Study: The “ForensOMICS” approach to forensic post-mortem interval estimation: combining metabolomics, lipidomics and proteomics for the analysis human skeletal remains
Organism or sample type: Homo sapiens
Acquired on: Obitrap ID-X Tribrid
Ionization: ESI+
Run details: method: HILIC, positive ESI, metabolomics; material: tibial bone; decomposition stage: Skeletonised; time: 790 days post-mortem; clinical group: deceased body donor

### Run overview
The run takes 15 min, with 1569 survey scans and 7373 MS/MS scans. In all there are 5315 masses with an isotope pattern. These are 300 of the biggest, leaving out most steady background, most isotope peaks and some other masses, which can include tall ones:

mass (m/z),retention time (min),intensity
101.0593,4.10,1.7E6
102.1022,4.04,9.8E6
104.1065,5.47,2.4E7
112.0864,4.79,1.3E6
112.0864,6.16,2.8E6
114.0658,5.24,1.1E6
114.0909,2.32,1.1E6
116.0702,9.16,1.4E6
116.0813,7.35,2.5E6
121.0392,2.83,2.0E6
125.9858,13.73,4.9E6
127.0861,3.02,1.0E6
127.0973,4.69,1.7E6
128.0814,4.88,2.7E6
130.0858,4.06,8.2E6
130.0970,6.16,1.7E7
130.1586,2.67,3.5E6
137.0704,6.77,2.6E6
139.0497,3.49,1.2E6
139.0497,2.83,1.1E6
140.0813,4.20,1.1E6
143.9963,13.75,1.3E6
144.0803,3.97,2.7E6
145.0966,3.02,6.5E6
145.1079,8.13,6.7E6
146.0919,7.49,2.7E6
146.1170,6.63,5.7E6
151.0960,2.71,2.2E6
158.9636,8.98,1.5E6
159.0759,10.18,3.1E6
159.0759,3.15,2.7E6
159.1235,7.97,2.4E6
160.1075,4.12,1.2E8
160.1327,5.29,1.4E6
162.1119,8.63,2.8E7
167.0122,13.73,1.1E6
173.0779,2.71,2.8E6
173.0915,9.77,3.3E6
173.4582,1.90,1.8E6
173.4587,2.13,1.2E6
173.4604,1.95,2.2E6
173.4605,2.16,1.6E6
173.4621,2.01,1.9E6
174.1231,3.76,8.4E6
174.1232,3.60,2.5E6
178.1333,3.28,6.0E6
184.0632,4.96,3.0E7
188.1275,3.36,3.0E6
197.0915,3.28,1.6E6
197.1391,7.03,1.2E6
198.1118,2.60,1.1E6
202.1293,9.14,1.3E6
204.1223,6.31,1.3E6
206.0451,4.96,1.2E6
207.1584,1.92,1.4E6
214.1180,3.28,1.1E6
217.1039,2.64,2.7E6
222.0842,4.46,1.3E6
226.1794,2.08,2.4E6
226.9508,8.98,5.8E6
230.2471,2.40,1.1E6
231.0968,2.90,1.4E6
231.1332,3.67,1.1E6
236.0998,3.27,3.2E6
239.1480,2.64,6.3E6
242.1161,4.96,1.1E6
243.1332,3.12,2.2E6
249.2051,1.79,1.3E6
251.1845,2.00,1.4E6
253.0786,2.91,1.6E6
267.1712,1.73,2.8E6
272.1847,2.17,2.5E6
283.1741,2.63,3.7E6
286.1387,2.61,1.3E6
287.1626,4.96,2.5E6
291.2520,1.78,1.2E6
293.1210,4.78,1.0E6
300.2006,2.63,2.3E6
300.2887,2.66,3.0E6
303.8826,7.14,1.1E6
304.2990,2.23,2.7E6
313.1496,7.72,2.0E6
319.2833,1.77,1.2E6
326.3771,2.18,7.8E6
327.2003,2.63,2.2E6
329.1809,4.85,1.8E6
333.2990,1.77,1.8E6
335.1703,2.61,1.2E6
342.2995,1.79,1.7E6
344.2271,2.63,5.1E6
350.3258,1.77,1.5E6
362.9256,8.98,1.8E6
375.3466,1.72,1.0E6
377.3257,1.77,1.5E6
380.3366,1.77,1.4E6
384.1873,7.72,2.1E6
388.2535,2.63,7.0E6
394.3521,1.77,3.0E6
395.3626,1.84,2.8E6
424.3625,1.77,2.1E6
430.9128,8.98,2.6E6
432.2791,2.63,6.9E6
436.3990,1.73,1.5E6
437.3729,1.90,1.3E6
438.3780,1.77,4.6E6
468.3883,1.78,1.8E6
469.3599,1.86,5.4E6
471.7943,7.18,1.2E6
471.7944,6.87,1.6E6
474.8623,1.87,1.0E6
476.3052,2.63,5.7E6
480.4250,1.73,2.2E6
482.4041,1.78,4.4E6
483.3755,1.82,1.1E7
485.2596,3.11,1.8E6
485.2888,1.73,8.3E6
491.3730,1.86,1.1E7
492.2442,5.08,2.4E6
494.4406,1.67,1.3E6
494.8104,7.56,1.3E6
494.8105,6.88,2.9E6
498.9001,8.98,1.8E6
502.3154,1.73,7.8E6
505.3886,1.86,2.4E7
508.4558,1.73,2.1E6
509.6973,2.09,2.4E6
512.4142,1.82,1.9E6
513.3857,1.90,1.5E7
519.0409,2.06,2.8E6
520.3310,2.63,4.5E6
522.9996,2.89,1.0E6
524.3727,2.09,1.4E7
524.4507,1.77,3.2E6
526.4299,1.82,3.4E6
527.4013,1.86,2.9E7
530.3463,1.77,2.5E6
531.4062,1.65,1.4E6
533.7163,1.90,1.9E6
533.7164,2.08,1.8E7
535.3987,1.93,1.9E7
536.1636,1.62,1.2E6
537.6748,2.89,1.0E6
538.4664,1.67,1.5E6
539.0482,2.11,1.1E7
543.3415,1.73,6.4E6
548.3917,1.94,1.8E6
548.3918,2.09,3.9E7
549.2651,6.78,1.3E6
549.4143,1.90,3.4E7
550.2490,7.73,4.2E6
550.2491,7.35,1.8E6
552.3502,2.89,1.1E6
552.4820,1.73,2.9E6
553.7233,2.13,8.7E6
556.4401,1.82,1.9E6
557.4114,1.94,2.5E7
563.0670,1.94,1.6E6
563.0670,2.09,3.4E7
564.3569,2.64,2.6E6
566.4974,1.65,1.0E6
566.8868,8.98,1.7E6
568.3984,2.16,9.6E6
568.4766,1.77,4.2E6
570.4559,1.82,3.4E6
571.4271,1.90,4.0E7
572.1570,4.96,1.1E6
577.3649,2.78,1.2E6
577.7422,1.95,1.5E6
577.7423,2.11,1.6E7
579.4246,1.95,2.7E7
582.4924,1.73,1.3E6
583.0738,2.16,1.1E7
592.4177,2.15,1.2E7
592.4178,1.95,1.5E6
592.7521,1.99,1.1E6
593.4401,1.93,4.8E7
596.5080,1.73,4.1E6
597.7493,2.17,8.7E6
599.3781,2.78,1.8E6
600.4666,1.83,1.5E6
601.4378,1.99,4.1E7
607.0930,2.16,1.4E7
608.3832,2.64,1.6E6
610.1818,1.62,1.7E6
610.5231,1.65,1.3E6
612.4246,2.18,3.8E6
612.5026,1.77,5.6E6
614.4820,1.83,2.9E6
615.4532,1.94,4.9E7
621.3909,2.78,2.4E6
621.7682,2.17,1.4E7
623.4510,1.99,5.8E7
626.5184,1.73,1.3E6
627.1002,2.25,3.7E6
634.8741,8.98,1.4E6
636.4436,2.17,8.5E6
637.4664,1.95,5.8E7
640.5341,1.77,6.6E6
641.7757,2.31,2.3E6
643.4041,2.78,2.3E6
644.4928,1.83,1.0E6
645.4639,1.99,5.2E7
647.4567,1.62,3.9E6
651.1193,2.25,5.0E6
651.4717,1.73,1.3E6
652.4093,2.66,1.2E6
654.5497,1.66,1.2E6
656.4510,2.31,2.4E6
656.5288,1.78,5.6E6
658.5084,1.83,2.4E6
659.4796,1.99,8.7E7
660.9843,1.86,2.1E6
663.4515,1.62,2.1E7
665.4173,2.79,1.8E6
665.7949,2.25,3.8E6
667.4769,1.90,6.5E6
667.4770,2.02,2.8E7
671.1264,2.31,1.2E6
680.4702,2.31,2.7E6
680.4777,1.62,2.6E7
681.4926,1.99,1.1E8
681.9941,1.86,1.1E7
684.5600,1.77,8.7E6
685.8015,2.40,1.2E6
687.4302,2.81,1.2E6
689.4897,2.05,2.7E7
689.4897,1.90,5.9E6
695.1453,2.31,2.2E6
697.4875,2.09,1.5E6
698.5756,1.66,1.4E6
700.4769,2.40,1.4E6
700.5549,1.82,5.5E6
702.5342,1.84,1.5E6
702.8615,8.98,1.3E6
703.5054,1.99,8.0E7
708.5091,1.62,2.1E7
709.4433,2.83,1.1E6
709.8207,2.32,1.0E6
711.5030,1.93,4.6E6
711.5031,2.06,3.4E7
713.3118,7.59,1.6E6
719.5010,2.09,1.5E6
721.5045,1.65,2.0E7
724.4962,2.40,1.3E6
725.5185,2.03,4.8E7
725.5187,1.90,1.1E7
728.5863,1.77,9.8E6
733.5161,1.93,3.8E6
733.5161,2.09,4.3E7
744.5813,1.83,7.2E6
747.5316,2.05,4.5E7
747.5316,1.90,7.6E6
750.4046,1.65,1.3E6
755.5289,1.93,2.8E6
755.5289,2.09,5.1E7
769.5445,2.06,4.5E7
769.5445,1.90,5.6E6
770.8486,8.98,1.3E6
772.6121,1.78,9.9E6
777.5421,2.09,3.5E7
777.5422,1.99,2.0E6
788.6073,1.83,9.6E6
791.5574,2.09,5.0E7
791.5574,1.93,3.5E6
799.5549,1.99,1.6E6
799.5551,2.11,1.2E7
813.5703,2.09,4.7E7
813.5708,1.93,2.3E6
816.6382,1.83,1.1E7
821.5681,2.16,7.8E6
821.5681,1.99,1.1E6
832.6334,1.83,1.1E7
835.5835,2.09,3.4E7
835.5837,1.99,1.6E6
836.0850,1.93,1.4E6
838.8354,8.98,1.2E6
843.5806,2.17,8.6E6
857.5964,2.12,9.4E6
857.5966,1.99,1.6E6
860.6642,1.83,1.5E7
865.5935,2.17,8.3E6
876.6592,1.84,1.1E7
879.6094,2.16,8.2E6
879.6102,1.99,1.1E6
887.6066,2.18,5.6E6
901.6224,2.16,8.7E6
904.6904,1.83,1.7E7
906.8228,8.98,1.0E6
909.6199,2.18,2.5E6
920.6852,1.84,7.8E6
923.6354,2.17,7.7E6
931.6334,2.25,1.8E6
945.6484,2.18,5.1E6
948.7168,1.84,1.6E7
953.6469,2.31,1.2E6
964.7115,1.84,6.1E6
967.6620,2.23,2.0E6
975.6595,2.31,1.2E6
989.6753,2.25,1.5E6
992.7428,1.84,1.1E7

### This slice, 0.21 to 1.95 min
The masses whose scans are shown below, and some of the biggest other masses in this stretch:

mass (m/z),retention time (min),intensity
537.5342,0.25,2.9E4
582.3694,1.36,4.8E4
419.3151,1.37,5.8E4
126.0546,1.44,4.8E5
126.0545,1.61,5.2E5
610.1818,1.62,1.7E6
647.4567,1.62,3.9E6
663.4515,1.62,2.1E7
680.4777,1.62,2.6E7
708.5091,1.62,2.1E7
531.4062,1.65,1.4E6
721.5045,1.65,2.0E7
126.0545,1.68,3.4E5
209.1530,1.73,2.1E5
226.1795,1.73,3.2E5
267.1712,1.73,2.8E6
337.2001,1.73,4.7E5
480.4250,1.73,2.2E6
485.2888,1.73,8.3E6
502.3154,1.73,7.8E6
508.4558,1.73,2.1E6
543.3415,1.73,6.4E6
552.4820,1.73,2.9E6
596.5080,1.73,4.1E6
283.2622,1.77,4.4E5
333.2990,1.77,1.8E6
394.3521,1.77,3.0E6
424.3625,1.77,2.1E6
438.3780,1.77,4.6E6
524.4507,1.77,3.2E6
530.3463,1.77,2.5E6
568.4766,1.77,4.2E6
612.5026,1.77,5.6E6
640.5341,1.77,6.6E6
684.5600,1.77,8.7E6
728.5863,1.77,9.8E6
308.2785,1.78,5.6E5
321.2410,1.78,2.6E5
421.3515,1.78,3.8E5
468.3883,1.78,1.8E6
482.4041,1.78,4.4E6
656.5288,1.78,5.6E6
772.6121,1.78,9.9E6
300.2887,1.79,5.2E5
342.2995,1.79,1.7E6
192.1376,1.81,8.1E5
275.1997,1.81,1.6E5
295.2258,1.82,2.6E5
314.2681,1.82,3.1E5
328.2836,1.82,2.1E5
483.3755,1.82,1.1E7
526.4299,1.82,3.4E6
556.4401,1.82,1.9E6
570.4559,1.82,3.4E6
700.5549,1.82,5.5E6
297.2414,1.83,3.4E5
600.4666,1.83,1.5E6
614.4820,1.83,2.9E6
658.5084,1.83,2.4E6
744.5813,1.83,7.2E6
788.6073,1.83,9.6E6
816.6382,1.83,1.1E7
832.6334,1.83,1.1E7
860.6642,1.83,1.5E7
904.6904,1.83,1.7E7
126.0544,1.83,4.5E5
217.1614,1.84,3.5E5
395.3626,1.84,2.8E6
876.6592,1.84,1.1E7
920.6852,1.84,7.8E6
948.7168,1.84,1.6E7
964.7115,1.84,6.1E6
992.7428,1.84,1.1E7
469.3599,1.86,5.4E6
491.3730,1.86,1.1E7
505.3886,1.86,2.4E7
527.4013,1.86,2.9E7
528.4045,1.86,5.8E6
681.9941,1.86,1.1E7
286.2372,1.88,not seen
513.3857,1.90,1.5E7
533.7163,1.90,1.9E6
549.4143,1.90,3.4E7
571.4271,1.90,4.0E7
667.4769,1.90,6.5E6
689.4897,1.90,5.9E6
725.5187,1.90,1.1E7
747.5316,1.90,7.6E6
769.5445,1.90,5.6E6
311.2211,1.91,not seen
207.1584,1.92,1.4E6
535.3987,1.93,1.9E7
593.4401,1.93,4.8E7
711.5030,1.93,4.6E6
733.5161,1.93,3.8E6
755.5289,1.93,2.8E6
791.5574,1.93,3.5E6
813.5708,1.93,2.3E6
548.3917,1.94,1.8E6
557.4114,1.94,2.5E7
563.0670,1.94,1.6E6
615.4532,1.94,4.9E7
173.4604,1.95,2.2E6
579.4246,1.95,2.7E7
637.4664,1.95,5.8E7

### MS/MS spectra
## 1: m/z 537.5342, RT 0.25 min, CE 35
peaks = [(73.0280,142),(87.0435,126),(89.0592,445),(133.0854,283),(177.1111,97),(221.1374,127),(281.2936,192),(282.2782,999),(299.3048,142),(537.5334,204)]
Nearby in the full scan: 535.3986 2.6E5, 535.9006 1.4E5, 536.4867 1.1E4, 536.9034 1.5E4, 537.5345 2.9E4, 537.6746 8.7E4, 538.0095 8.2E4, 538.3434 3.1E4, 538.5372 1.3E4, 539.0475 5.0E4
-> Likely formula C34H68N2O2 ([M+H]+, ion C34H69N2O2+).
Ranked candidates for C34H68N2O2 [M+H]+: N-[2-(hexadecanoylamino)ethyl]hexadecanamide, CCCCCCCCCCCCCCCC(=O)NCCNC(=O)CCCCCCCCCCCCCCC (0.38) | 2-hexyl-N-[2-(2-hexyldecanoylamino)ethyl]decanamide, CCCCCCCCC(CCCCCC)C(=O)NCCNC(=O)C(CCCCCC)CCCCCCCC (0.05) | none of these (0.57)
Assigned peaks: 73.0280: C3H5O2+ | 87.0435: C4H7O2+ | 281.2936: C18H37N2+ | 282.2782: C18H36NO+ | 299.3048: C18H39N2O+ | 537.5334: precursor

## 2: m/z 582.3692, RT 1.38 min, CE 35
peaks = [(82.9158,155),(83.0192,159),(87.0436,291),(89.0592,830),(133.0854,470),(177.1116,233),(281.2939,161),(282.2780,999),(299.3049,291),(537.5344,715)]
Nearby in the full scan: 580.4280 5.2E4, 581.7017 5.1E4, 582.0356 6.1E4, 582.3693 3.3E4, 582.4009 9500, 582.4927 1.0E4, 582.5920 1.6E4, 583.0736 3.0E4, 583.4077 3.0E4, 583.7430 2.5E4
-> Not annotated. The spectrum may be mixed.

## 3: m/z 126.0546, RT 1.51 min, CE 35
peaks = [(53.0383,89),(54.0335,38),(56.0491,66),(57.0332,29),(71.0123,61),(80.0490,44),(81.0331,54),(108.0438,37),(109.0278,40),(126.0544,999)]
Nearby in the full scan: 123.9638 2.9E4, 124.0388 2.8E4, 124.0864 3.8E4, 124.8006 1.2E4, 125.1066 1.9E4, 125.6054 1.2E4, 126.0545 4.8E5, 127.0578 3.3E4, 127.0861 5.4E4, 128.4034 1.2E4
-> The ion is C6H8NO2+.
Assigned peaks: 53.0383: C4H5+ loss of C2H3NO2 | 54.0335: C3H4N+ loss of C3H4O2 | 56.0491: C3H6N+ loss of C3H2O2 | 57.0332: C3H5O+ loss of C3H3NO | 71.0123: C3H3O2+ loss of C3H5N | 80.0490: C5H6N+ loss of CH2O2 | 81.0331: C5H5O+ loss of CH3NO | 108.0438: C6H6NO+ loss of H2O | 109.0278: C6H5O2+ loss of NH3 | 126.0544: precursor

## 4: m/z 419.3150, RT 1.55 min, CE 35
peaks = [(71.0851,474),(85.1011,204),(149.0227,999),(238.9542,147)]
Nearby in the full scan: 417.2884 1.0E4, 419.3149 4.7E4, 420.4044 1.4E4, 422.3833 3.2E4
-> The ion is C26H43O4+. Class: Benzene and substituted derivatives.
Assigned peaks: 71.0851: C5H11+ | 85.1011: C6H13+ | 149.0227: C8H5O3+

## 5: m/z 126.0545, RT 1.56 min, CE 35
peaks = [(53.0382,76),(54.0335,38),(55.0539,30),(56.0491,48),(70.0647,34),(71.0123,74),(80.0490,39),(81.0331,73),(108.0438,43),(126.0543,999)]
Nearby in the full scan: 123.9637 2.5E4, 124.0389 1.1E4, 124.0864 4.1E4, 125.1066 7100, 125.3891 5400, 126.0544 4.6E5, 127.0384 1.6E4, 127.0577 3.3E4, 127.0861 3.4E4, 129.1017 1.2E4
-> The ion is C6H8NO2+.
Assigned peaks: 53.0382: C4H5+ loss of C2H3NO2 | 54.0335: C3H4N+ loss of C3H4O2 | 55.0539: C4H7+ loss of C2HNO2 | 56.0491: C3H6N+ loss of C3H2O2 | 70.0647: C4H8N+ loss of C2O2 | 71.0123: C3H3O2+ loss of C3H5N | 80.0490: C5H6N+ loss of CH2O2 | 81.0331: C5H5O+ loss of CH3NO | 108.0438: C6H6NO+ loss of H2O | 126.0543: precursor

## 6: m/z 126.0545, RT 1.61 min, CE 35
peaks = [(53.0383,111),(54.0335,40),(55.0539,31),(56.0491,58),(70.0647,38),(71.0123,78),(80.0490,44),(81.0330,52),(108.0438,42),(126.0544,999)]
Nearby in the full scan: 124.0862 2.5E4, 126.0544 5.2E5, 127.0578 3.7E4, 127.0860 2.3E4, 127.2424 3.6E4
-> Likely formula C6H7NO2 ([M+H]+, ion C6H8NO2+).
Ranked candidates for C6H7NO2 [M+H]+: 2-methyl-4H-1,4-oxazepin-5-one, CC1=CNC(=O)C=CO1 (0.06) | Cc1occc(=O)c1N (in silico) (0.04) | Cc1c(N)occc1=O (in silico) (0.03) | none of these (0.87)
Assigned peaks: 53.0383: C4H5+ loss of C2H3NO2 | 54.0335: C3H4N+ loss of C3H4O2 | 55.0539: C4H7+ loss of C2HNO2 | 56.0491: C3H6N+ loss of C3H2O2 | 70.0647: C4H8N+ loss of C2O2 | 71.0123: C3H3O2+ loss of C3H5N | 80.0490: C5H6N+ loss of CH2O2 | 81.0330: C5H5O+ loss of CH3NO | 108.0438: C6H6NO+ loss of H2O | 126.0544: precursor

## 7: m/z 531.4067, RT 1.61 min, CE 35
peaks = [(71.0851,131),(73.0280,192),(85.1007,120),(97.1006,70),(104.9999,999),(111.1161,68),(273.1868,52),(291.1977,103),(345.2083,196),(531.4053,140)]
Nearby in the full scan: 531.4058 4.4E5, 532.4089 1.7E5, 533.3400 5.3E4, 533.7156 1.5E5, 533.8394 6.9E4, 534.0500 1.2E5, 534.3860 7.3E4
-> C30H58O5S, [M+H]+: CCCCCCCCCCCCOC(=O)CCSCCC(=O)OCCCCCCC(O)CCCCC or an isomer (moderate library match). Branching and double-bond position are not determined by this spectrum.
Assigned peaks: 71.0851: C5H11+ | 73.0280: C3H5O2+ | 85.1007: C6H13+ | 97.1006: C7H13+ | 104.9999: C3H5O2S+ | 111.1161: C8H15+ | 273.1868: C15H29O2S+ | 291.1977: C15H31O3S+ | 345.2083: C18H33O4S+ loss of C12H26O | 531.4053: precursor

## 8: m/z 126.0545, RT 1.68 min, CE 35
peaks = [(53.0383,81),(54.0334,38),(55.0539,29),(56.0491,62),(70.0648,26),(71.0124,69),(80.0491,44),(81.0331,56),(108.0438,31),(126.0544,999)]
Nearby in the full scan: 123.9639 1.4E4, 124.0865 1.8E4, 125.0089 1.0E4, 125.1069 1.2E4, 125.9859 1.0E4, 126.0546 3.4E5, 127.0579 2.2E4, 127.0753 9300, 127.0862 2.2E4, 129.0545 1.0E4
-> Likely formula C6H7NO2 ([M+H]+, ion C6H8NO2+).
Ranked candidates for C6H7NO2 [M+H]+: 2-methyl-4H-1,4-oxazepin-5-one, CC1=CNC(=O)C=CO1 (0.06) | Cc1occc(=O)c1N (in silico) (0.04) | Cc1c(N)occc1=O (in silico) (0.03) | none of these (0.87)
Assigned peaks: 53.0383: C4H5+ loss of C2H3NO2 | 54.0334: C3H4N+ loss of C3H4O2 | 55.0539: C4H7+ loss of C2HNO2 | 56.0491: C3H6N+ loss of C3H2O2 | 70.0648: C4H8N+ loss of C2O2 | 71.0124: C3H3O2+ loss of C3H5N | 80.0491: C5H6N+ loss of CH2O2 | 81.0331: C5H5O+ loss of CH3NO | 108.0438: C6H6NO+ loss of H2O | 126.0544: precursor

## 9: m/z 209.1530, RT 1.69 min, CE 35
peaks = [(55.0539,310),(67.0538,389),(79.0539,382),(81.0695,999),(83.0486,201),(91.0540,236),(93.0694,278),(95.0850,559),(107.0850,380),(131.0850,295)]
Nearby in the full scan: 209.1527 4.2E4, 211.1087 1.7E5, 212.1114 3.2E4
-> The ion is C13H21O2+.
Assigned peaks: 55.0539: C4H7+ loss of C9H14O2 | 67.0538: C5H7+ loss of C8H14O2 | 79.0539: C6H7+ loss of C7H14O2 | 81.0695: C6H9+ loss of C7H12O2 | 83.0486: C5H7O+ loss of C8H14O | 91.0540: C7H7+ loss of C6H14O2 | 93.0694: C7H9+ loss of C6H12O2 | 95.0850: C7H11+ loss of C6H10O2 | 107.0850: C8H11+ loss of C5H10O2 | 131.0850: C10H11+

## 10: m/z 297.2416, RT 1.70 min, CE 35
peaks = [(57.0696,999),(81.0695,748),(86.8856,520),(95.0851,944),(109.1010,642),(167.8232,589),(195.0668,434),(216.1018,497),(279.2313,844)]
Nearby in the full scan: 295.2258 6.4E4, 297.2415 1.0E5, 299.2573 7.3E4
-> The ion is C18H33O3+.
Assigned peaks: 57.0696: C4H9+ | 81.0695: C6H9+ | 95.0851: C7H11+ | 109.1010: C8H13+ loss of C10H20O3 | 279.2313: C18H31O2+ loss of H2O

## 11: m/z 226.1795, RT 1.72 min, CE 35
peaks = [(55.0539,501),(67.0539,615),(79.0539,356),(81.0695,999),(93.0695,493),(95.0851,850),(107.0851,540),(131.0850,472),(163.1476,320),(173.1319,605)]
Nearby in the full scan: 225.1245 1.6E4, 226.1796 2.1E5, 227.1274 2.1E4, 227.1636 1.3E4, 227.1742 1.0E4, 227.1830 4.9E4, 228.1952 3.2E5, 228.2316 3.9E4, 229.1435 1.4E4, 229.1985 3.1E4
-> The ion is C13H24NO2+.
Assigned peaks: 55.0539: C4H7+ loss of C9H17NO2 | 67.0539: C5H7+ loss of C8H17NO2 | 79.0539: C6H7+ loss of C7H17NO2 | 81.0695: C6H9+ loss of C7H15NO2 | 93.0695: C7H9+ loss of C6H15NO2 | 95.0851: C7H11+ loss of C6H13NO2 | 107.0851: C8H11+ loss of C5H13NO2 | 131.0850: C10H11+ | 163.1476: C12H19+ loss of CH5NO2 | 173.1319: C13H17+ loss of 2 H2O + NH3

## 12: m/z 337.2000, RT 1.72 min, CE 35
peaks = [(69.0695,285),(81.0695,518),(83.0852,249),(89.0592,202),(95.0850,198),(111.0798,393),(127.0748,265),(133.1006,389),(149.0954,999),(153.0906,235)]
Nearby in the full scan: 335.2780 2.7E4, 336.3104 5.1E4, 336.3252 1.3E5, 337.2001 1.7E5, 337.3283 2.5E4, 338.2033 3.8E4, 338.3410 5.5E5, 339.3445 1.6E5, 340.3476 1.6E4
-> The ion is C19H29O5+.
Assigned peaks: 69.0695: C5H9+ | 81.0695: C6H9+ | 83.0852: C6H11+ | 95.0850: C7H11+ | 111.0798: C7H11O+ | 127.0748: C7H11O2+ | 133.1006: C10H13+ | 149.0954: C10H13O+ loss of C9H16O4 | 153.0906: C9H13O2+ loss of C10H16O3

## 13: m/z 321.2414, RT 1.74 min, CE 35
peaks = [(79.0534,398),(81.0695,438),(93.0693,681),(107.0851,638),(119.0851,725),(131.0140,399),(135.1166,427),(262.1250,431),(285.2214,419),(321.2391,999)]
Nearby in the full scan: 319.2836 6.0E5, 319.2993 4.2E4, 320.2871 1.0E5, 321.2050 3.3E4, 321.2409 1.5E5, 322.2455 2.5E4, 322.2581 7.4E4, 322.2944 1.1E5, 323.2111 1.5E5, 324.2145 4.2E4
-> The ion is C20H33O3+.
Assigned peaks: 79.0534: C6H7+ | 81.0695: C6H9+ | 93.0693: C7H9+ | 107.0851: C8H11+ | 119.0851: C9H11+ | 135.1166: C10H15+ loss of C10H18O3 | 321.2391: precursor

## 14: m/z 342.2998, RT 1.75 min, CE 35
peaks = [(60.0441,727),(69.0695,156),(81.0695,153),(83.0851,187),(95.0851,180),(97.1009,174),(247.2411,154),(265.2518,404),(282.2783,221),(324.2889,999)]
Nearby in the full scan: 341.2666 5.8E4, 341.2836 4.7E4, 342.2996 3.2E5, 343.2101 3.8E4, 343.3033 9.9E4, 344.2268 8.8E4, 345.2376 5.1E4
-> Likely formula C20H39NO3 ([M+H]+, ion C20H40NO3+).
Assigned peaks: 60.0441: C2H6NO+ | 69.0695: C5H9+ | 81.0695: C6H9+ | 83.0851: C6H11+ | 95.0851: C7H11+ | 97.1009: C7H13+ | 247.2411: C18H31+ | 265.2518: C18H33O+ loss of C2H7NO2 | 282.2783: C18H36NO+ loss of C2H4O2 | 324.2889: C20H38NO2+ loss of H2O

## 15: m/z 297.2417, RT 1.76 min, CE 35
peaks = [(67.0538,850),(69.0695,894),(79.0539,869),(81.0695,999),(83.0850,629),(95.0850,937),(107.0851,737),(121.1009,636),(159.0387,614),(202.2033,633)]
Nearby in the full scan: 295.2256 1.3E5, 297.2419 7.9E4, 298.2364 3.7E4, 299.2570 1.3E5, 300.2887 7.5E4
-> The ion is C18H33O3+. Class: Fatty Acyls.
Assigned peaks: 67.0538: C5H7+ | 69.0695: C5H9+ | 79.0539: C6H7+ | 81.0695: C6H9+ | 83.0850: C6H11+ | 95.0850: C7H11+ | 107.0851: C8H11+ loss of C10H22O3 | 121.1009: C9H13+ loss of C9H20O3

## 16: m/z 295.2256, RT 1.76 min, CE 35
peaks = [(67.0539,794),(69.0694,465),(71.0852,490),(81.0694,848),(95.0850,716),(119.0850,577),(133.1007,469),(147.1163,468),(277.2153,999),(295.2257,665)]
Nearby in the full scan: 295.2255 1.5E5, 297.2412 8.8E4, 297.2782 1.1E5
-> The ion is C18H31O3+. Class: Fatty Acyls.
Assigned peaks: 67.0539: C5H7+ | 69.0694: C5H9+ | 71.0852: C5H11+ | 81.0694: C6H9+ | 95.0850: C7H11+ | 119.0850: C9H11+ loss of C9H20O3 | 133.1007: C10H13+ loss of C8H18O3 | 147.1163: C11H15+ loss of C7H16O3 | 277.2153: C18H29O2+ loss of H2O | 295.2257: precursor

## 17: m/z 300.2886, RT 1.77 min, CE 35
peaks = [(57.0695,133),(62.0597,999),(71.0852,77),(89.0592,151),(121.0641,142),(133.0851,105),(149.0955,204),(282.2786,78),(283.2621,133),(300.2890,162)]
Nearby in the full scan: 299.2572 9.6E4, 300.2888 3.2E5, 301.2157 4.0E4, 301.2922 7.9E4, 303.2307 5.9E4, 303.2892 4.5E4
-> Lipid: NAE 16:0 (C18H37NO2, [M+H]+).
Assigned peaks: 57.0695: C4H9+ | 62.0597: C2H8NO+ | 71.0852: C5H11+ | 282.2786: C18H36NO+ loss of H2O | 283.2621: C18H35O2+ loss of NH3 | 300.2890: precursor

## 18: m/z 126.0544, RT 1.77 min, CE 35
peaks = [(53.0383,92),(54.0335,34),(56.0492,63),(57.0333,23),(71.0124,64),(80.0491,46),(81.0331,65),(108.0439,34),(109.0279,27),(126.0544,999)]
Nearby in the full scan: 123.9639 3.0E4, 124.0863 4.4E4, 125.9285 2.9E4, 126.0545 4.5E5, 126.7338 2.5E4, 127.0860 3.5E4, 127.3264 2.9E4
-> Likely formula C6H7NO2 ([M+H]+, ion C6H8NO2+).
Ranked candidates for C6H7NO2 [M+H]+: 2-methyl-4H-1,4-oxazepin-5-one, CC1=CNC(=O)C=CO1 (0.06) | Cc1occc(=O)c1N (in silico) (0.04) | Cc1c(N)occc1=O (in silico) (0.03) | none of these (0.87)
Assigned peaks: 53.0383: C4H5+ loss of C2H3NO2 | 54.0335: C3H4N+ loss of C3H4O2 | 56.0492: C3H6N+ loss of C3H2O2 | 57.0333: C3H5O+ loss of C3H3NO | 71.0124: C3H3O2+ loss of C3H5N | 80.0491: C5H6N+ loss of CH2O2 | 81.0331: C5H5O+ loss of CH3NO | 108.0439: C6H6NO+ loss of H2O | 109.0279: C6H5O2+ loss of NH3 | 126.0544: precursor

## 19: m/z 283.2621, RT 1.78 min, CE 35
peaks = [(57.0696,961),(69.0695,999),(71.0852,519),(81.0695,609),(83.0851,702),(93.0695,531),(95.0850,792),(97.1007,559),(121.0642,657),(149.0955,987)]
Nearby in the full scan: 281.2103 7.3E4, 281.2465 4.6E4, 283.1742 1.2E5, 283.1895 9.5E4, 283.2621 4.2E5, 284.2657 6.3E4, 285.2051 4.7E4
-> Comes out with scan 17, and together they fit one molecule, C18H37NO2, as [M+H]+ there and [M+H-NH3]+ here. So this ion is probably C18H35O2+.
Assigned peaks: 57.0696: C4H9+ | 69.0695: C5H9+ | 71.0852: C5H11+ | 81.0695: C6H9+ | 83.0851: C6H11+ | 93.0695: C7H9+ | 95.0850: C7H11+ loss of C11H24O2 | 97.1007: C7H13+ loss of C11H22O2

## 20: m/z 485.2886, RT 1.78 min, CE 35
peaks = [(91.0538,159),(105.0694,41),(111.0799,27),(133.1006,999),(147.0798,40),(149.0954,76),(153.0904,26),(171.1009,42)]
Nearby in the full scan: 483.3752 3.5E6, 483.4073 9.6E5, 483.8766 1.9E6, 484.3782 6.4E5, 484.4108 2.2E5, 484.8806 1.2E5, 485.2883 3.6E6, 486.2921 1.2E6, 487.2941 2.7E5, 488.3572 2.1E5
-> [M+H]+ of C29H40O6; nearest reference C(CC)C1OC(c2ccc(CCC)cc2)OC2C(C(O)CO)OC(c3ccc(CCC)cc3)OC12, or a close isomer.
Assigned peaks: 91.0538: C7H7+ | 105.0694: C8H9+ | 111.0799: C7H11O+ | 133.1006: C10H13+ | 147.0798: C10H11O+ | 149.0954: C10H13O+ | 153.0904: C9H13O2+

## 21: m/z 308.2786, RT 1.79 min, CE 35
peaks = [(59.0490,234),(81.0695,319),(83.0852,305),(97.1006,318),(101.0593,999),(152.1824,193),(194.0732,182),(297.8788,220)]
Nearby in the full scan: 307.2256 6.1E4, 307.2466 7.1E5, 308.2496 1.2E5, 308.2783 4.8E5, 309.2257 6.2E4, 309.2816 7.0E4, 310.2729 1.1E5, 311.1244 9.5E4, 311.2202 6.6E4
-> Unassigned.

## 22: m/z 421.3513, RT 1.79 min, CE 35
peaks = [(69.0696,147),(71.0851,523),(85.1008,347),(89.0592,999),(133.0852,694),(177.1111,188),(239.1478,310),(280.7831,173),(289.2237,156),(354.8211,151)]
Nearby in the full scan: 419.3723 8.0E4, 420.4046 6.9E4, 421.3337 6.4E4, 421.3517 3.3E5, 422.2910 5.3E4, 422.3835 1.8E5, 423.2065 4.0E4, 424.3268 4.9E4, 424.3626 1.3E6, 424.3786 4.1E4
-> Likely formula C23H48O6 ([M+H]+, ion C23H49O6+). Class: Organooxygen compounds.
Ranked candidates for C23H48O6 [M+H]+: 2-[2-[2-[2-(2-tridecoxyethoxy)ethoxy]ethoxy]ethoxy]ethanol, CCCCCCCCCCCCCOCCOCCOCCOCCOCCO (0.47) | CC(C)CC(C)CC(C)CC(C)COCCOCCOCCOCCOCCO (0.04) | none of these (0.49)
Assigned peaks: 69.0696: C5H9+ | 71.0851: C5H11+ | 85.1008: C6H13+ | 239.1478: C10H23O6+ loss of C13H26

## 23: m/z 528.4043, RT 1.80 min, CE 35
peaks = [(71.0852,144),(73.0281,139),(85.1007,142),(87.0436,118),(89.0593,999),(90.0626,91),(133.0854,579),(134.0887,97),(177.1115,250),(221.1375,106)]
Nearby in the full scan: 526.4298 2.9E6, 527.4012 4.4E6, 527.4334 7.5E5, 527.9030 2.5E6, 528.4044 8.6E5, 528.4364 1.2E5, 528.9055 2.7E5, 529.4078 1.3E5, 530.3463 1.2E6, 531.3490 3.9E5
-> No confident match or formula. The spectrum may be mixed.

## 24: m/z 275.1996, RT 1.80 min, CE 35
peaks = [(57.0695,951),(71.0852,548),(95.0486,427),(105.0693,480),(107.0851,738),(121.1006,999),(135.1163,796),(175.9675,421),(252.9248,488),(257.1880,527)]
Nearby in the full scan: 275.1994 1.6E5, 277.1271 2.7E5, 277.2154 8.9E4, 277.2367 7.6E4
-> The ion is C18H27O2+.
Ranked candidates for C18H26O2 [M+H]+: CC(=O)C=CC=C(C)C=CC1C(C)=CC(O)CC1(C)C (0.14) | Tanzawaic acid B, CC1CC(C)C2C(C=CC(C)C2C=CC=CC(=O)O)C1 (0.04) | none of these (0.82)
Assigned peaks: 57.0695: C4H9+ | 71.0852: C5H11+ | 95.0486: C6H7O+ loss of C12H20O | 105.0693: C8H9+ loss of C10H18O2 | 107.0851: C8H11+ loss of C10H16O2 | 121.1006: C9H13+ loss of C9H14O2 | 135.1163: C10H15+ loss of C8H12O2 | 257.1880: C18H25O+ loss of H2O

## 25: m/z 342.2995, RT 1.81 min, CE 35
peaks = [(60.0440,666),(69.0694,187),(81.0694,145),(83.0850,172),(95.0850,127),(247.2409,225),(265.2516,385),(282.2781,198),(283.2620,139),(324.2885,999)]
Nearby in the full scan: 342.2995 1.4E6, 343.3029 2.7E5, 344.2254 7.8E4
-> The ion is C20H40NO3+.
Assigned peaks: 60.0440: C2H6NO+ | 69.0694: C5H9+ | 81.0694: C6H9+ | 83.0850: C6H11+ | 95.0850: C7H11+ | 247.2409: C18H31+ | 265.2516: C18H33O+ loss of C2H7NO2 | 282.2781: C18H36NO+ loss of C2H4O2 | 283.2620: C18H35O2+ loss of C2H5NO | 324.2885: C20H38NO2+ loss of H2O

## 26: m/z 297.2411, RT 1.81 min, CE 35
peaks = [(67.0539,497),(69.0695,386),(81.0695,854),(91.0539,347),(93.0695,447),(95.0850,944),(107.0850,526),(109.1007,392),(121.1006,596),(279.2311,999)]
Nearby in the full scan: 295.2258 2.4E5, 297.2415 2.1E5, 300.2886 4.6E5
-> The ion is C18H33O3+.
Assigned peaks: 67.0539: C5H7+ | 69.0695: C5H9+ | 81.0695: C6H9+ | 91.0539: C7H7+ | 93.0695: C7H9+ | 95.0850: C7H11+ | 107.0850: C8H11+ loss of C10H22O3 | 109.1007: C8H13+ loss of C10H20O3 | 121.1006: C9H13+ loss of C9H20O3 | 279.2311: C18H31O2+ loss of H2O

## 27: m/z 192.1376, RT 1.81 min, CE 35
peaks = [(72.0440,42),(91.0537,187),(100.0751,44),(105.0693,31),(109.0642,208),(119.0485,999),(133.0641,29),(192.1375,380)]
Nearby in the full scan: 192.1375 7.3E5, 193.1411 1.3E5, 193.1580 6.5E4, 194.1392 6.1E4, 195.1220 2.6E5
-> Putatively DEET (C12H17NO, [M+H]+): CCN(CC)C(=O)c1cccc(C)c1. (Benzene and substituted derivatives).
Assigned peaks: 72.0440: C3H6NO+ loss of C9H12 | 91.0537: C7H7+ (piece *c1cccc(C)c1) | 100.0751: C5H10NO+ (piece *C(=O)N(CC)CC) | 105.0693: C8H9+ loss of C4H9NO | 109.0642: C7H9O+ loss of C5H9N | 119.0485: C8H7O+ (piece *C(=O)c1cccc(C)c1) | 133.0641: C9H9O+ loss of C3H9N | 192.1375: precursor

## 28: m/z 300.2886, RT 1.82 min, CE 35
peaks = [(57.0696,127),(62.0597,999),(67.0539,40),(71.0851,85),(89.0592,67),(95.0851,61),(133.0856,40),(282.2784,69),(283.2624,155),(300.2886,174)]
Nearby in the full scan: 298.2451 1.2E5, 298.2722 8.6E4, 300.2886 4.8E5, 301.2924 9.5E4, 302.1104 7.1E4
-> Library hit: Palmitoylethanolamide; C18H37NO2; [M+H]+; CCCCCCCCCCCCCCCC(=O)NCCO. Lipid shorthand: NAE 16:0. Chain isomers are possible. Compound class: Organic acids and derivatives / Carboximidic acids and derivatives.
Assigned peaks: 57.0696: C4H9+ | 62.0597: C2H8NO+ | 67.0539: C5H7+ | 71.0851: C5H11+ | 95.0851: C7H11+ | 282.2784: C18H36NO+ loss of H2O | 283.2624: C18H35O2+ loss of NH3 | 300.2886: precursor

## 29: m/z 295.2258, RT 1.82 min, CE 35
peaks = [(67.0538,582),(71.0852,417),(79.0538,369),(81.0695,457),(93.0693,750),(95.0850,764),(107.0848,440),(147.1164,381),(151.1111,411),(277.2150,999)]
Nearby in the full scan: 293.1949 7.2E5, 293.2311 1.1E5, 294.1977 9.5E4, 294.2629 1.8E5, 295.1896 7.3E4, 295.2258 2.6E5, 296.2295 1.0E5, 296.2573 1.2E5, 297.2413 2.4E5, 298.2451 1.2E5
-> The ion is C18H31O3+.
Assigned peaks: 67.0538: C5H7+ | 71.0852: C5H11+ | 79.0538: C6H7+ | 81.0695: C6H9+ | 93.0693: C7H9+ | 95.0850: C7H11+ | 107.0848: C8H11+ loss of C10H20O3 | 147.1164: C11H15+ loss of C7H16O3 | 151.1111: C10H15O+ loss of C8H16O2 | 277.2150: C18H29O2+ loss of H2O

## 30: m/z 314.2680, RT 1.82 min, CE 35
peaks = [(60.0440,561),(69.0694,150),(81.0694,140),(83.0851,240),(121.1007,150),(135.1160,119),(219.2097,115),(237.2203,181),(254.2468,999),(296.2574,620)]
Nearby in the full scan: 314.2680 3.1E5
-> Likely formula C18H35NO3 ([M+H]+, ion C18H36NO3+). Class: Fatty Acyls.
Assigned peaks: 60.0440: C2H6NO+ | 69.0694: C5H9+ | 81.0694: C6H9+ | 83.0851: C6H11+ | 121.1007: C9H13+ | 135.1160: C10H15+ | 219.2097: C16H27+ | 237.2203: C16H29O+ loss of C2H7NO2 | 254.2468: C16H32NO+ loss of C2H4O2 | 296.2574: C18H34NO2+ loss of H2O

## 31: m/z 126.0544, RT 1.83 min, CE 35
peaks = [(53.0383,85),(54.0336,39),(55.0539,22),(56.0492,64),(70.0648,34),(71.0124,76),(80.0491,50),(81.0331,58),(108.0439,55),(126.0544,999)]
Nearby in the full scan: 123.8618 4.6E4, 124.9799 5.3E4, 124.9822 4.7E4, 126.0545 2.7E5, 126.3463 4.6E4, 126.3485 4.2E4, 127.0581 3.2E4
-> Likely formula C6H7NO2 ([M+H]+, ion C6H8NO2+).
Ranked candidates for C6H7NO2 [M+H]+: 2-methyl-4H-1,4-oxazepin-5-one, CC1=CNC(=O)C=CO1 (0.06) | Cc1occc(=O)c1N (in silico) (0.04) | Cc1c(N)occc1=O (in silico) (0.03) | none of these (0.87)
Assigned peaks: 53.0383: C4H5+ loss of C2H3NO2 | 54.0336: C3H4N+ loss of C3H4O2 | 55.0539: C4H7+ loss of C2HNO2 | 56.0492: C3H6N+ loss of C3H2O2 | 70.0648: C4H8N+ loss of C2O2 | 71.0124: C3H3O2+ loss of C3H5N | 80.0491: C5H6N+ loss of CH2O2 | 81.0331: C5H5O+ loss of CH3NO | 108.0439: C6H6NO+ loss of H2O | 126.0544: precursor

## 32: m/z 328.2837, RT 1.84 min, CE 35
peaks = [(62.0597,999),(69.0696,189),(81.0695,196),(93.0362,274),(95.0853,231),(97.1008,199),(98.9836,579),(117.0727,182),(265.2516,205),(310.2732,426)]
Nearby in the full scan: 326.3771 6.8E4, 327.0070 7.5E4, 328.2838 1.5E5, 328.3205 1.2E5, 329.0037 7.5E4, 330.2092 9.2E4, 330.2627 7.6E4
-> Likely formula C19H37NO3 ([M+H]+, ion C19H38NO3+). Class: Organonitrogen compounds.
Assigned peaks: 62.0597: C2H8NO+ | 69.0696: C5H9+ | 81.0695: C6H9+ | 95.0853: C7H11+ | 97.1008: C7H13+ | 265.2516: C18H33O+ loss of CH5NO2 | 310.2732: C19H36NO2+ loss of H2O

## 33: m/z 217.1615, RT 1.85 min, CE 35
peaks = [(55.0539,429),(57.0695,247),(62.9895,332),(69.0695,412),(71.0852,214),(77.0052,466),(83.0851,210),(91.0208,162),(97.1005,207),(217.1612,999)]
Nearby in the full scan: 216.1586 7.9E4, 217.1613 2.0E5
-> Likely formula C12H24OS ([M+H]+, ion C12H25OS+).
Ranked candidates for C12H24OS [M+H]+: CCCCCCCCCCCC=S=O (in silico) (0.10) | none of these (0.90)
Assigned peaks: 55.0539: C4H7+ loss of C8H18OS | 57.0695: C4H9+ loss of C8H16OS | 62.9895: CH3OS+ loss of C11H22 | 69.0695: C5H9+ loss of C7H16OS | 71.0852: C5H11+ loss of C7H14OS | 77.0052: C2H5OS+ loss of C10H20 | 83.0851: C6H11+ loss of C6H14OS | 91.0208: C3H7OS+ loss of C9H18 | 97.1005: C7H13+ loss of C5H12OS | 217.1612: precursor

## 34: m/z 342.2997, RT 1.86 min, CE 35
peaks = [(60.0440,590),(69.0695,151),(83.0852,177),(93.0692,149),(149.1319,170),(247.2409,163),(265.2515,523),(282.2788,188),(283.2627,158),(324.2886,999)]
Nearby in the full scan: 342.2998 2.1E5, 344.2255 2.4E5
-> Likely formula C20H39NO3 ([M+H]+, ion C20H40NO3+).
Assigned peaks: 60.0440: C2H6NO+ | 69.0695: C5H9+ | 83.0852: C6H11+ | 93.0692: C7H9+ | 149.1319: C11H17+ | 247.2409: C18H31+ | 265.2515: C18H33O+ loss of C2H7NO2 | 283.2627: C18H35O2+ loss of C2H5NO | 324.2886: C20H38NO2+ loss of H2O

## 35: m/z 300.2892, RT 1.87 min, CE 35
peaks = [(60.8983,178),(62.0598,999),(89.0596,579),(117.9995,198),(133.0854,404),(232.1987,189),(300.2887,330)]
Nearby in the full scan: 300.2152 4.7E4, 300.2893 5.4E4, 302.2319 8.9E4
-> NAE 16:0, C18H37NO2, [M+H]+; N-acylethanolamine by its class-specific fragments.
Assigned peaks: 62.0598: C2H8NO+ | 300.2887: precursor

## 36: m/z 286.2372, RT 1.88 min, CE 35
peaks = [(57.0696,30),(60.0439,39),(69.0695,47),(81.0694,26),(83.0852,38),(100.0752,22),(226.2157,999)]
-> Likely formula C16H31NO3 ([M+H]+, ion C16H32NO3+).
Ranked candidates for C16H31NO3 [M+H]+: 14-acetamidotetradecanoic acid, CC(=O)NCCCCCCCCCCCCCC(=O)O (0.12) | none of these (0.88)
Assigned peaks: 69.0695: C5H9+ | 226.2157: C14H28NO+ loss of C2H4O2

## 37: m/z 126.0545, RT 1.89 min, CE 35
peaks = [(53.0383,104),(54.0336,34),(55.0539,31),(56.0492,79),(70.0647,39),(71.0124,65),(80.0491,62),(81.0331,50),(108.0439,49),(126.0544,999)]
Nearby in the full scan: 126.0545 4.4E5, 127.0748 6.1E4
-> Likely formula C6H7NO2 ([M+H]+, ion C6H8NO2+).
Ranked candidates for C6H7NO2 [M+H]+: 2-methyl-4H-1,4-oxazepin-5-one, CC1=CNC(=O)C=CO1 (0.06) | Cc1occc(=O)c1N (in silico) (0.04) | Cc1c(N)occc1=O (in silico) (0.03) | none of these (0.87)
Assigned peaks: 53.0383: C4H5+ loss of C2H3NO2 | 54.0336: C3H4N+ loss of C3H4O2 | 55.0539: C4H7+ loss of C2HNO2 | 56.0492: C3H6N+ loss of C3H2O2 | 70.0647: C4H8N+ loss of C2O2 | 71.0124: C3H3O2+ loss of C3H5N | 80.0491: C5H6N+ loss of CH2O2 | 81.0331: C5H5O+ loss of CH3NO | 108.0439: C6H6NO+ loss of H2O | 126.0544: precursor

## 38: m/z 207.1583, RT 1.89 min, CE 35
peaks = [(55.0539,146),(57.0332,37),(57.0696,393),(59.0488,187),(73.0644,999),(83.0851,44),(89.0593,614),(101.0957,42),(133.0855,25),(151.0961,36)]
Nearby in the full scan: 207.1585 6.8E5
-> Likely formula C10H22O4 ([M+H]+, ion C10H23O4+). Class: Organooxygen compounds.
Ranked candidates for C10H22O4 [M+H]+: COCC(C)OCC(C)OCC(C)O (0.23) | 3-[3-(3-methoxypropoxy)propoxy]propan-1-ol, COCCCOCCCOCCCO (0.05) | 1-[1-(2-methoxypropoxy)propan-2-yloxy]propan-2-ol, COC(C)COCC(C)OCC(C)O (0.03) | none of these (0.69)
Assigned peaks: 55.0539: C4H7+ | 57.0696: C4H9+ loss of C6H14O4 | 59.0488: C3H7O+ loss of C7H16O3 | 73.0644: C4H9O+ loss of C6H14O3 | 83.0851: C6H11+ | 89.0593: C4H9O2+ loss of C6H14O2 | 101.0957: C6H13O+ loss of C4H10O3

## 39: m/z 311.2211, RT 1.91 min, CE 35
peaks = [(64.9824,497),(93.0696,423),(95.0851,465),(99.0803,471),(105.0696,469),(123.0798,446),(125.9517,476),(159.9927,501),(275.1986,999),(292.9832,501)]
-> The ion is C18H31O4+. This scan alone may not settle the call.
Assigned peaks: 93.0696: C7H9+ | 95.0851: C7H11+ | 99.0803: C6H11O+ | 105.0696: C8H9+ | 123.0798: C8H11O+ loss of C10H20O3 | 275.1986: C18H27O2+ loss of 2 H2O

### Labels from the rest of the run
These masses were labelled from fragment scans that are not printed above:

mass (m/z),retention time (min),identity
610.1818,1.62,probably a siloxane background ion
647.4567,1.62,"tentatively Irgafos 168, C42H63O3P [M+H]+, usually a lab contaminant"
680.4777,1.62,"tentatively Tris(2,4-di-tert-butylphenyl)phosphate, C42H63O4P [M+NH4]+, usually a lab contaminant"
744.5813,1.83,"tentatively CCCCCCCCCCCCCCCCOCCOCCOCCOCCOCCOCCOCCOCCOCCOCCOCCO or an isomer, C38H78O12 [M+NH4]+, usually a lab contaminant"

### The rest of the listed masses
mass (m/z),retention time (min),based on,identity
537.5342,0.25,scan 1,probably C34H68N2O2 [M+H]+
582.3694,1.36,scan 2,unlabelled
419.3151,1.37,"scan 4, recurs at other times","C26H43O4+ (perhaps background, or a peak's tail)"
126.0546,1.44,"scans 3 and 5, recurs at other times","C6H8NO2+ (perhaps background, or a peak's tail)"
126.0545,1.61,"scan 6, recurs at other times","probably C6H7NO2 [M+H]+ (perhaps background, or a peak's tail)"
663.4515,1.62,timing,"probably [M+H]+ of the molecule that gives 680.4777 (tentatively Tris(2,4-di-tert-butylphenyl)phosphate), usually a lab contaminant"
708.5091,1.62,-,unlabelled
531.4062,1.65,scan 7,"tentatively CCCCCCCCCCCCOC(=O)CCSCCC(=O)OCCCCCCC(O)CCCCC or an isomer, C30H58O5S [M+H]+, usually a lab contaminant"
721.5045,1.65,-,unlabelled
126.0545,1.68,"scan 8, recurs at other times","probably C6H7NO2 [M+H]+ (perhaps background, or a peak's tail)"
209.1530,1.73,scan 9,C13H21O2+
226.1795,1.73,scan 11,C13H24NO2+
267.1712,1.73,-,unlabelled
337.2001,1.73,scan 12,C19H29O5+
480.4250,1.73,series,"probably a PEG-type polymer or detergent, in a series 44.026 Da apart in neutral mass"
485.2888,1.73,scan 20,"tentatively CCCc1ccc(C2OC(C(O)CO)C3OC(c4ccc(CCC)cc4)OC(CCC)C3O2)cc1 or an isomer, C29H40O6 [M+H]+"
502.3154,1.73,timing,probably [M+NH4]+ of the molecule that gives 485.2888 (C29H40O6)
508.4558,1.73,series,"probably a PEG-type polymer or detergent, in a series 44.026 Da apart in neutral mass"
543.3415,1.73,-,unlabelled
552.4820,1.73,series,"probably a PEG-type polymer or detergent, in a series 44.026 Da apart in neutral mass"
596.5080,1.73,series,"probably a PEG-type polymer or detergent, in a series 44.026 Da apart in neutral mass"
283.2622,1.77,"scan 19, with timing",probably [M+H-NH3]+ of the molecule that gives 300.2887 (NAE 16:0)
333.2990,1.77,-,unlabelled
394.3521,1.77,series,"probably a PEG-type polymer or detergent, in a series 44.026 Da apart in neutral mass"
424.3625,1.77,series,"probably a PEG-type polymer or detergent, in a series 44.026 Da apart in neutral mass"
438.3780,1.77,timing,probably [M+NH4]+ of the molecule that gives 421.3515 (C23H48O6)
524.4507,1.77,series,"probably a PEG-type polymer or detergent, in a series 44.026 Da apart in neutral mass"
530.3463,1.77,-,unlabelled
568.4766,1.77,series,"probably a PEG-type polymer or detergent, in a series 44.026 Da apart in neutral mass"
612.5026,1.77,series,"probably a PEG-type polymer or detergent, in a series 44.026 Da apart in neutral mass"
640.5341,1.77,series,"probably a PEG-type polymer or detergent, in a series 44.026 Da apart in neutral mass"
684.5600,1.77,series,"probably a PEG-type polymer or detergent, in a series 44.026 Da apart in neutral mass"
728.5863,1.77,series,"probably a PEG-type polymer or detergent, in a series 44.026 Da apart in neutral mass"
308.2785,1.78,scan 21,unlabelled
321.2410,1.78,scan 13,C20H33O3+
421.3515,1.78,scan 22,probably C23H48O6 [M+H]+
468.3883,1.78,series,"probably a PEG-type polymer or detergent, in a series 44.026 Da apart in neutral mass"
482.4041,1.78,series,"probably a PEG-type polymer or detergent, in a series 44.026 Da apart in neutral mass"
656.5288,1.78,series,"probably a PEG-type polymer or detergent, in a series 44.026 Da apart in neutral mass"
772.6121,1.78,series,"probably a PEG-type polymer or detergent, in a series 44.026 Da apart in neutral mass"
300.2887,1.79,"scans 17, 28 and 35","NAE 16:0, C18H37NO2 [M+H]+"
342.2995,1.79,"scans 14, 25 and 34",probably C20H39NO3 [M+H]+
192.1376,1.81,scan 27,"putatively DEET, C12H17NO [M+H]+"
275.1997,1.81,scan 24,C18H27O2+
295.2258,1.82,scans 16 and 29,C18H31O3+
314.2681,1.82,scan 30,probably C18H35NO3 [M+H]+
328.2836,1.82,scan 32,probably C19H37NO3 [M+H]+
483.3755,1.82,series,"probably a PEG-type polymer or detergent, in a series 44.026 Da apart in neutral mass"
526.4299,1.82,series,"probably a PEG-type polymer or detergent, in a series 44.026 Da apart in neutral mass"
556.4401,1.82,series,"probably a PEG-type polymer or detergent, in a series 44.026 Da apart in neutral mass"
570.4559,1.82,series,"probably a PEG-type polymer or detergent, in a series 44.026 Da apart in neutral mass"
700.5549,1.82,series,"probably a PEG-type polymer or detergent, in a series 44.026 Da apart in neutral mass"
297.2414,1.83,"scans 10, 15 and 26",C18H33O3+
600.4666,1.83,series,"probably a PEG-type polymer or detergent, in a series 44.026 Da apart in neutral mass"
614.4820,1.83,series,"probably a PEG-type polymer or detergent, in a series 44.026 Da apart in neutral mass"
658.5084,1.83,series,"probably a PEG-type polymer or detergent, in a series 44.026 Da apart in neutral mass"
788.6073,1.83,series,"probably a PEG-type polymer or detergent, in a series 44.026 Da apart in neutral mass"
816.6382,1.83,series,"probably a PEG-type polymer or detergent, in a series 44.026 Da apart in neutral mass"
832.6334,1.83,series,"probably a PEG-type polymer or detergent, in a series 44.026 Da apart in neutral mass"
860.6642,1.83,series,"probably a PEG-type polymer or detergent, in a series 44.026 Da apart in neutral mass"
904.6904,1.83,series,"probably a PEG-type polymer or detergent, in a series 44.026 Da apart in neutral mass"
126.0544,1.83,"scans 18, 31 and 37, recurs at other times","probably C6H7NO2 [M+H]+ (perhaps background, or a peak's tail)"
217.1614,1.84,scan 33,probably C12H24OS [M+H]+
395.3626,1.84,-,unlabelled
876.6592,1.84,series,"probably a PEG-type polymer or detergent, in a series 44.026 Da apart in neutral mass"
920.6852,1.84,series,"probably a PEG-type polymer or detergent, in a series 44.026 Da apart in neutral mass"
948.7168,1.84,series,"probably a PEG-type polymer or detergent, in a series 44.026 Da apart in neutral mass"
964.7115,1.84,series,"probably a PEG-type polymer or detergent, in a series 44.026 Da apart in neutral mass"
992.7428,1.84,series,"probably a PEG-type polymer or detergent, in a series 44.026 Da apart in neutral mass"
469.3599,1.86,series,"probably a PEG-type polymer or detergent, in a series 44.026 Da apart in neutral mass"
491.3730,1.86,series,"probably a PEG-type polymer or detergent, in a series 44.026 Da apart in neutral mass"
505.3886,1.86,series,"probably a PEG-type polymer or detergent, in a series 44.026 Da apart in neutral mass"
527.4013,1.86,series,"probably a PEG-type polymer or detergent, in a series 44.026 Da apart in neutral mass"
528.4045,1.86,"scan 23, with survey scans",probably an isotope peak of 527.4013
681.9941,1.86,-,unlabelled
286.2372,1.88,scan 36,"probably C16H31NO3 [M+H]+ (not in the survey scan, so doubtful)"
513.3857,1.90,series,"probably a PEG-type polymer or detergent, in a series 44.026 Da apart in neutral mass"
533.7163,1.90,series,"probably a PEG-type polymer or detergent, in a series 44.026 Da apart in neutral mass"
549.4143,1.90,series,"probably a PEG-type polymer or detergent, in a series 44.026 Da apart in neutral mass"
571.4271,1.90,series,"probably a PEG-type polymer or detergent, in a series 44.026 Da apart in neutral mass"
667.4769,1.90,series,"probably a PEG-type polymer or detergent, in a series 44.026 Da apart in neutral mass"
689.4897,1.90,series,"probably a PEG-type polymer or detergent, in a series 44.026 Da apart in neutral mass"
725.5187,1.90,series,"probably a PEG-type polymer or detergent, in a series 44.026 Da apart in neutral mass"
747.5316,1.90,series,"probably a PEG-type polymer or detergent, in a series 44.026 Da apart in neutral mass"
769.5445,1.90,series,"probably a PEG-type polymer or detergent, in a series 44.026 Da apart in neutral mass"
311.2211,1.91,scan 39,"probably C18H31O4+ (not in the survey scan, so doubtful)"
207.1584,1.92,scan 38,probably C10H22O4 [M+H]+
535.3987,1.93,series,"probably a PEG-type polymer or detergent, in a series 44.026 Da apart in neutral mass"
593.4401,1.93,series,"probably a PEG-type polymer or detergent, in a series 44.026 Da apart in neutral mass"
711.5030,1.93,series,"probably a PEG-type polymer or detergent, in a series 44.026 Da apart in neutral mass"
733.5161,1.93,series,"probably a PEG-type polymer or detergent, in a series 44.026 Da apart in neutral mass"
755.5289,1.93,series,"probably a PEG-type polymer or detergent, in a series 44.026 Da apart in neutral mass"
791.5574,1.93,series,"probably a PEG-type polymer or detergent, in a series 44.026 Da apart in neutral mass"
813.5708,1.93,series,"probably a PEG-type polymer or detergent, in a series 44.026 Da apart in neutral mass"
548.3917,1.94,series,"probably a PEG-type polymer or detergent, in a series 44.026 Da apart in neutral mass"
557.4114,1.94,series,"probably a PEG-type polymer or detergent, in a series 44.026 Da apart in neutral mass"
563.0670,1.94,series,"probably a PEG-type polymer or detergent, in a series 44.026 Da apart in neutral mass"
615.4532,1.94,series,"probably a PEG-type polymer or detergent, in a series 44.026 Da apart in neutral mass"
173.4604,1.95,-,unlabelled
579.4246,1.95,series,"probably a PEG-type polymer or detergent, in a series 44.026 Da apart in neutral mass"
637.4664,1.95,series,"probably a PEG-type polymer or detergent, in a series 44.026 Da apart in neutral mass"

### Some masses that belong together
- At 1.62 min, 2 masses probably come from one molecule, tentatively Tris(2,4-di-tert-butylphenyl)phosphate (C42H63O4P), usually a lab contaminant: 680.4777 [M+NH4]+ and 663.4515 [M+H]+.
- At 1.73 min, 2 masses probably come from one molecule, tentatively CCCc1ccc(C2OC(C(O)CO)C3OC(c4ccc(CCC)cc4)OC(CCC)C3O2)cc1 or an isomer (C29H40O6): 485.2888 [M+H]+ and 502.3154 [M+NH4]+.
- At 1.78 min, 2 masses probably come from one molecule, C23H48O6: 421.3515 [M+H]+ and 438.3780 [M+NH4]+.
- At 1.79 min, 2 masses probably come from one molecule, NAE 16:0 (C18H37NO2): 300.2887 [M+H]+ and 283.2622 [M+H-NH3]+.